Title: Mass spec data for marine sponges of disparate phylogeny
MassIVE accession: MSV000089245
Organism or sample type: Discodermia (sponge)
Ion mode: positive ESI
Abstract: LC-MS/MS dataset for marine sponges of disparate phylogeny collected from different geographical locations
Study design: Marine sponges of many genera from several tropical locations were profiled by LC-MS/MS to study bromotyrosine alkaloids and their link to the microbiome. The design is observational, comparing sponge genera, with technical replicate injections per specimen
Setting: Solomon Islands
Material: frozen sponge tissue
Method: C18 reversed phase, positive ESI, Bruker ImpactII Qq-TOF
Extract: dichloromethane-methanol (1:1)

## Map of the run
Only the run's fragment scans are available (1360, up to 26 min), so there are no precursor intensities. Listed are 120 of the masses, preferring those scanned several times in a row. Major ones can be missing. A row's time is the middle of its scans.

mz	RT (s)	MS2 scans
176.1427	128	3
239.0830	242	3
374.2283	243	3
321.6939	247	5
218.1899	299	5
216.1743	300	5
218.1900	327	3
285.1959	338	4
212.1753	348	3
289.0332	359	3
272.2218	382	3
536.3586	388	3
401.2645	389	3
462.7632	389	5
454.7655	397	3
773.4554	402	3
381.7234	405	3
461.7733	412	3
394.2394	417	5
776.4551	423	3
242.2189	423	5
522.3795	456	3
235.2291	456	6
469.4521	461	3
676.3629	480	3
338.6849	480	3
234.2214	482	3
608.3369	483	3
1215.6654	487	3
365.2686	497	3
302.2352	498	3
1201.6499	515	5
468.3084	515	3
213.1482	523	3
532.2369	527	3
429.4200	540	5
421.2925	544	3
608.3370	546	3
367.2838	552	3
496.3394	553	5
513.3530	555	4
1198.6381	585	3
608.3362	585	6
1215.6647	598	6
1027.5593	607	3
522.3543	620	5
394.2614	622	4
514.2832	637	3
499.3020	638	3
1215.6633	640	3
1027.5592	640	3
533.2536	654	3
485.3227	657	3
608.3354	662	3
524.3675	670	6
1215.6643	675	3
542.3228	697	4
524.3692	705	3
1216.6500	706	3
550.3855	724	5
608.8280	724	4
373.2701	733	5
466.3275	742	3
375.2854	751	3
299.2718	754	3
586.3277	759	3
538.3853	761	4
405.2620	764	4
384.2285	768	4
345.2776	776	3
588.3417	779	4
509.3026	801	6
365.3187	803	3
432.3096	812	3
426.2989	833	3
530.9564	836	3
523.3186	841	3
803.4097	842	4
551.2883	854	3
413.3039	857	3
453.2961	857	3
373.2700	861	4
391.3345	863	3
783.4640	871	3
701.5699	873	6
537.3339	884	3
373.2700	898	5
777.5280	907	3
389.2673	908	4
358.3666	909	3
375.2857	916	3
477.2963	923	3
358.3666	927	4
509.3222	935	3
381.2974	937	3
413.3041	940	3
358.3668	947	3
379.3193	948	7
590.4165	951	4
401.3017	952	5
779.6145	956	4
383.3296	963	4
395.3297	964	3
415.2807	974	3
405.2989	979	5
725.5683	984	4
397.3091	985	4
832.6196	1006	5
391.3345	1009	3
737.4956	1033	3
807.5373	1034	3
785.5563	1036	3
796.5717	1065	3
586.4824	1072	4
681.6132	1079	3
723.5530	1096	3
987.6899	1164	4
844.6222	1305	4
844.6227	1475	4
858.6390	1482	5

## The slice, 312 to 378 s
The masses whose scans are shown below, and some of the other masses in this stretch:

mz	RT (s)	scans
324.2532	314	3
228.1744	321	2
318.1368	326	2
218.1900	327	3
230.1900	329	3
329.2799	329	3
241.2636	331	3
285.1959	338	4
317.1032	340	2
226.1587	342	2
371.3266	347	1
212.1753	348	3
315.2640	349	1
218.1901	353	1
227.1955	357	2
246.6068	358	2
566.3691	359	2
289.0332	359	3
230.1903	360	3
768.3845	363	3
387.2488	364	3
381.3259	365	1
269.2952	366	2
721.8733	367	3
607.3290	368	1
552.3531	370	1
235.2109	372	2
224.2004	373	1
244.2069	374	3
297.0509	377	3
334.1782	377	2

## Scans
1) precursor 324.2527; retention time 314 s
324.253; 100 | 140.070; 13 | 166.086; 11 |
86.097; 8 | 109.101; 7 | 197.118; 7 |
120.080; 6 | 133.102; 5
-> Ion formula C19H34NO3+; adduct and structure open. Confidence 0.97.

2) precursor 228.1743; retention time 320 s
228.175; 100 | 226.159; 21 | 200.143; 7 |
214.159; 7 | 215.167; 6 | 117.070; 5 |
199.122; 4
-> Mass differences fit C2H4 to 200.143. Ion formula C16H22N+; adduct and structure open.

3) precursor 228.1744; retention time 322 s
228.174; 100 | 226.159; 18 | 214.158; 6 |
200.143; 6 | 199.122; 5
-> Mass differences fit C2H4 to 200.143. Assigned product ions: 214.158 C15H20N+, 200.143 C14H18N+. Ion formula C16H22N+; adduct and structure open.

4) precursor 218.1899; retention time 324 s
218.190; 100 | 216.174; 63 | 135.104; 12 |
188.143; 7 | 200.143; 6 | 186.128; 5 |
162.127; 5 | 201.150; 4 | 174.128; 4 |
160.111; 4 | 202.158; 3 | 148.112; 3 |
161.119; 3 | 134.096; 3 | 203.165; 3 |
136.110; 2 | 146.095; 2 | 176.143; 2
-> Assigned ions: 188.143 C13H18N+, 174.128 C12H16N+, 162.127 C11H16N+. C15H24N+; most likely C15H23N as [M+H]+. No structure assigned.

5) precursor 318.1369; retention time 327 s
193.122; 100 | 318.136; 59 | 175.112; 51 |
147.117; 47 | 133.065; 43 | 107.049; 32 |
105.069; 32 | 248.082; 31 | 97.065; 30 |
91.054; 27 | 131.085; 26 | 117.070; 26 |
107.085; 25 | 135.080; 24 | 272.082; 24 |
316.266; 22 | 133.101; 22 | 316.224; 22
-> Tentative composition C14H24NO5S+. Confidence 0.81.

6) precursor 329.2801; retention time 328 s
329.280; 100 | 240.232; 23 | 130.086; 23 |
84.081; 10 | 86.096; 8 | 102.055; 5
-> Fragment formulas: 240.232 C15H30NO+, 130.086 C6H12NO2+, 102.055 C4H8NO2+, 86.096 C5H12N+, 84.081 C5H10N+. C18H37N2O3+; most likely C18H36N2O3 as [M+H]+. No structure assigned. Confidence 0.96.

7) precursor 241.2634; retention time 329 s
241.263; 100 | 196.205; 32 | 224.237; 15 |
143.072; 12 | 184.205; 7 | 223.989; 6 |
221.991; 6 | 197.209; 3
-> C15H33N2+; most likely C15H32N2 as [M+H]+. No structure assigned. Confidence 0.96.
Structure candidates for C15H32N2 [M+H]+, most likely first: 0.15 3-(azacyclotridec-1-yl)propan-1-amine, NCCCN1CCCCCCCCCCCC1; 0.09 C=CCCCCCCCCCCNCCCN (in silico); 0.76 none of these

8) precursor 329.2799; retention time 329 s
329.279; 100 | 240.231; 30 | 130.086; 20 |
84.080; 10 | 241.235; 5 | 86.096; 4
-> C18H37N2O3+; most likely C18H36N2O3 as [M+H]+. No structure assigned. Confidence 0.97.

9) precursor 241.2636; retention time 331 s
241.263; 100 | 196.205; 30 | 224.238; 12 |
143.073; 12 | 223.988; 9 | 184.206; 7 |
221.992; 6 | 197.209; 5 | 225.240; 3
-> C15H33N2+; most likely C15H32N2 as [M+H]+. No structure assigned. Confidence 0.96.
Structure candidates for C15H32N2 [M+H]+, most likely first: 0.15 3-(azacyclotridec-1-yl)propan-1-amine, NCCCN1CCCCCCCCCCCC1; 0.09 C=CCCCCCCCCCCNCCCN (in silico); 0.76 none of these

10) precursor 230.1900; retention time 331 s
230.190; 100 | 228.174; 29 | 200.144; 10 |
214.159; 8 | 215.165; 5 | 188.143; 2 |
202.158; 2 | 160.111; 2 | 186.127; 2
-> Ion formula C16H24N+; adduct and structure open.

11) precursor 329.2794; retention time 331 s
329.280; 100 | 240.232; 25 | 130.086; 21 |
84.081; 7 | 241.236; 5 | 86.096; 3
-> C18H37N2O3+; most likely C18H36N2O3 as [M+H]+. No structure assigned. Confidence 0.97. Class: Carboxylic acids and derivatives.

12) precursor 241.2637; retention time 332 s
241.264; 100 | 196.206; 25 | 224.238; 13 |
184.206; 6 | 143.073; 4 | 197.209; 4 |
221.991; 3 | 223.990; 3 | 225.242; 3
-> Peaks explained: 224.238 C15H30N+, 196.206 C13H26N+, 184.206 C12H26N+. C15H33N2+; most likely C15H32N2 as [M+H]+. No structure assigned. Confidence 0.97.
Structure candidates for C15H32N2 [M+H]+, most likely first: 0.15 3-(azacyclotridec-1-yl)propan-1-amine, NCCCN1CCCCCCCCCCCC1; 0.09 C=CCCCCCCCCCCNCCCN (in silico); 0.76 none of these

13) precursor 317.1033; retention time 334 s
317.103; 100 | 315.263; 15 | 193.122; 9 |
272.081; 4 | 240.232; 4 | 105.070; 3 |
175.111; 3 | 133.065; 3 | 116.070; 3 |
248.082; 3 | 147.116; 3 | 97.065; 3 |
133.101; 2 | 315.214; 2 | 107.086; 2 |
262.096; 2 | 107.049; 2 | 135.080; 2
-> Mass differences fit CH3NO to 272.081. Small ions: 147.116 C11H15+, 133.101 C10H13+, 116.070 C5H10NO2+, 107.086 C8H11+, 105.070 C8H9+.

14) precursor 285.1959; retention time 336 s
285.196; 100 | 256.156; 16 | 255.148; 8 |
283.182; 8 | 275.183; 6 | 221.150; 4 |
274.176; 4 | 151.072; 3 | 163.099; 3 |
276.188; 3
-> Tentative composition C18H25N2O+. A better scan would help confirm this. Confidence 0.80.

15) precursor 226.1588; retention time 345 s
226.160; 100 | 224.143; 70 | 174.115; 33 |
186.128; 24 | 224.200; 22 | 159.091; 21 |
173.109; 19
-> Tentative composition C16H20N+.

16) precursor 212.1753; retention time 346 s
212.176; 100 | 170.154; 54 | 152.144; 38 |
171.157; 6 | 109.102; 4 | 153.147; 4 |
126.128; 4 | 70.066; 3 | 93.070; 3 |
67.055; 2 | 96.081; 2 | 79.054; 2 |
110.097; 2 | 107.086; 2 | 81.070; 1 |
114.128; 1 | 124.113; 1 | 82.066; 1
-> C11H22N3O+; most likely C11H21N3O as [M+H]+. No structure assigned. Confidence 0.76.
Structure candidates for C11H21N3O [M+H]+, most likely first: 0.41 6-epi-monanchorin, CCCCCC1OC2CCC1NC(=N)N2; 0.13 5-pentyl-9-oxa-2,4-diazabicyclo[4.2.1]non-2-en-3-amine, CCCCCC1N=C(N)NC2CCC1O2; 0.46 none of these

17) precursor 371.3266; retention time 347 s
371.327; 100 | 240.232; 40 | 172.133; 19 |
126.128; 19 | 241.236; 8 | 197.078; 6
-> Tentative composition C21H43N2O3+. Confidence 0.62.

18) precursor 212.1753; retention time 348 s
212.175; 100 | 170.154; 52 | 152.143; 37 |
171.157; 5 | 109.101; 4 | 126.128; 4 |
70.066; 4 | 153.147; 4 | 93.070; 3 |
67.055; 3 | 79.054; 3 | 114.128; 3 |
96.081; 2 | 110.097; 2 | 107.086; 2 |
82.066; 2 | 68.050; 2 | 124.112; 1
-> Fragment formulas: 170.154 C10H20NO+, 152.143 C10H18N+, 126.128 C8H16N+, 109.101 C8H13+, 93.070 C7H9+, 70.066 C4H8N+. C11H22N3O+; most likely C11H21N3O as [M+H]+. No structure assigned. Confidence 0.78.

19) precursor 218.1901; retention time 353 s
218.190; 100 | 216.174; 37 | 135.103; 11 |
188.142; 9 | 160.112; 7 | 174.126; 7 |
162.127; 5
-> Mass differences fit C4H8 to 162.127. C15H24N+; most likely C15H23N as [M+H]+. No structure assigned. Confidence 0.97.

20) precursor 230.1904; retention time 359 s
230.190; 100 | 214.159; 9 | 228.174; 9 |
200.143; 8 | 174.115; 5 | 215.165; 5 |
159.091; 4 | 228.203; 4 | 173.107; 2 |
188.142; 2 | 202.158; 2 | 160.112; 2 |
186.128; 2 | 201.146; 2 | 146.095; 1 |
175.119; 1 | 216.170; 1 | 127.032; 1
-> Mass differences fit C2H4 to 202.158, C3H6 to 188.142. C16H24N+; most likely C16H23N as [M+H]+. No structure assigned. Confidence 0.89.

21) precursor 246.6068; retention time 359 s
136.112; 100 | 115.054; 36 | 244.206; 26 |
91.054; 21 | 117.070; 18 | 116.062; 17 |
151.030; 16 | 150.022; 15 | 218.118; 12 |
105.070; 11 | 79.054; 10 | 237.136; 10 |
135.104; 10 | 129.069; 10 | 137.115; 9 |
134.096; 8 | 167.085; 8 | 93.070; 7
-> Not annotated.

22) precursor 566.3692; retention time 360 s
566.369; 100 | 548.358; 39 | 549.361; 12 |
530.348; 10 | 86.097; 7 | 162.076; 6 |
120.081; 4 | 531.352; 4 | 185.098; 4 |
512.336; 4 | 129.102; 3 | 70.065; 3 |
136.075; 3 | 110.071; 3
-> Mass differences fit H2O to 548.358, 2 H2O to 530.348. Tentative composition C31H52NO8+. Confidence 0.71.

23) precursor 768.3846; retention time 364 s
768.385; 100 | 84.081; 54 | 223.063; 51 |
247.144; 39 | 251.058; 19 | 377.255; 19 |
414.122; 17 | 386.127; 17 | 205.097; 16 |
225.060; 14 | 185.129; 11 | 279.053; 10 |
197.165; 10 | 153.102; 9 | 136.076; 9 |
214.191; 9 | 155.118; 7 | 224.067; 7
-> Small ions: 155.118 C8H15N2O+, 153.102 C8H13N2O+, 136.076 C8H10NO+, 84.081 C5H10N+. Often a marker: 136.076 (tyrosine immonium), 84.081 (lysine or pipecolate immonium); isomers are possible.

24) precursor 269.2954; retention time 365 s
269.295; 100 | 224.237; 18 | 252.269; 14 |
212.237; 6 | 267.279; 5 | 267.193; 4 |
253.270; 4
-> Peaks explained: 252.269 C17H34N+, 224.237 C15H30N+, 212.237 C14H30N+. C17H37N2+; most likely C17H36N2 as [M+H]+. No structure assigned. Confidence 0.96.
Structure candidates for C17H36N2 [M+H]+, most likely first: 0.37 3-(azacyclopentadec-1-yl)propan-1-amine, NCCCN1CCCCCCCCCCCCCC1; 0.06 CCCCCCCCCC=CCCCNCCCN (in silico); 0.57 none of these

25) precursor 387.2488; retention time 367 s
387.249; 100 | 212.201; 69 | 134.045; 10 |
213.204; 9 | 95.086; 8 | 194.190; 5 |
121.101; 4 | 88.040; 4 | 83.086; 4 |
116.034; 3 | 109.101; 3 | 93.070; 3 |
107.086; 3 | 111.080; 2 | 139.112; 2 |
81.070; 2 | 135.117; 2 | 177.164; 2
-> Small ions: 121.101 C9H13+, 95.086 C7H11+, 88.040 C3H6NO2+, 83.086 C6H11+. Ranked ion formulas (unconfirmed): C19H35N2O6+, score 0.38.

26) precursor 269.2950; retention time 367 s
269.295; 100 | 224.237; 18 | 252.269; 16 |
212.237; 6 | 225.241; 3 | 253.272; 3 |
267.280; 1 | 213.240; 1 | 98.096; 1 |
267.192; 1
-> C17H37N2+; most likely C17H36N2 as [M+H]+. No structure assigned. Confidence 0.96.
Structure candidates for C17H36N2 [M+H]+, most likely first: 0.37 3-(azacyclopentadec-1-yl)propan-1-amine, NCCCN1CCCCCCCCCCCCCC1; 0.06 CCCCCCCCCC=CCCCNCCCN (in silico); 0.57 none of these

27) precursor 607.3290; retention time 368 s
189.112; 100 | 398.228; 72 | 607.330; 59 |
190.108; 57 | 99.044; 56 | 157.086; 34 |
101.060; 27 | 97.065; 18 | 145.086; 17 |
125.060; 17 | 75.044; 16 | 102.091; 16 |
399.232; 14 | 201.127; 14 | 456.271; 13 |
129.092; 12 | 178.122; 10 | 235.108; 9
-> Small ions: 157.086 C8H13O3+, 145.086 C7H13O3+, 125.060 C7H9O2+, 101.060 C5H9O2+, 97.065 C6H9O+.

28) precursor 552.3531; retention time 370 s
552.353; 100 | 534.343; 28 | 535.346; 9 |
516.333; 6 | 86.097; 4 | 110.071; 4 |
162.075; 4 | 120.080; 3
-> Mass differences fit H2O to 534.343, 2 H2O to 516.333. Tentative composition C30H50NO8+. Confidence 0.58.
Structure candidates for C30H49NO8 [M+H]+, most likely first: 0.25 CC(CCC(=O)O)C1CCC2C3C(O)CC4CC(NC(CCCC(=O)O)C(=O)O)CCC4(C)C3CC(O)C12C; 0.75 none of these

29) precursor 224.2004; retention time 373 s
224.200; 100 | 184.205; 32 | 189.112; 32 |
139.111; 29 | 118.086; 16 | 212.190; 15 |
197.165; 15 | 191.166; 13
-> Tentative composition C14H26NO+.

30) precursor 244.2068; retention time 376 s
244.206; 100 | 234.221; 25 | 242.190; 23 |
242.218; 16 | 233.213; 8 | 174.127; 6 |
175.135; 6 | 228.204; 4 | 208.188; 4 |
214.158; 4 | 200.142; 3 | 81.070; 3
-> Small ions: 174.127 C12H16N+, 81.070 C6H9+.

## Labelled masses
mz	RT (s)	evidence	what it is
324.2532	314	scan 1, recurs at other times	C19H34NO3+ (perhaps background, or a peak's tail)
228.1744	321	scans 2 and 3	probably C16H22N+
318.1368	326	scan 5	tentatively C14H24NO5S+
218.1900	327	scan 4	probably C15H23N [M+H]+
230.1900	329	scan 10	probably C16H24N+
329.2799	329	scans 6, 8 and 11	probably C18H36N2O3 [M+H]+
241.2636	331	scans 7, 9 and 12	probably C15H32N2 [M+H]+
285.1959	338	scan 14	tentatively C18H25N2O+
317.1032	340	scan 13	unknown
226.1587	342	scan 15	tentatively C16H20N+
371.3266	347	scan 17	tentatively C21H43N2O3+
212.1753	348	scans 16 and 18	probably C11H21N3O [M+H]+
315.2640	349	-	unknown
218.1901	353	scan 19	probably C15H23N [M+H]+
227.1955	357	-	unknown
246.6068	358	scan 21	unknown
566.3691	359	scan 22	tentatively C31H52NO8+
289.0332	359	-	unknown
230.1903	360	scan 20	probably C16H23N [M+H]+
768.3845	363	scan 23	unknown
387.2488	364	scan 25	unknown
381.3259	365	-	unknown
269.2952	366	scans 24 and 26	probably C17H36N2 [M+H]+
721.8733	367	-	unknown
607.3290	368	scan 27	unknown
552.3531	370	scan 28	tentatively C30H50NO8+
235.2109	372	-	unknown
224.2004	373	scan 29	tentatively C14H26NO+
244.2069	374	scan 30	unknown
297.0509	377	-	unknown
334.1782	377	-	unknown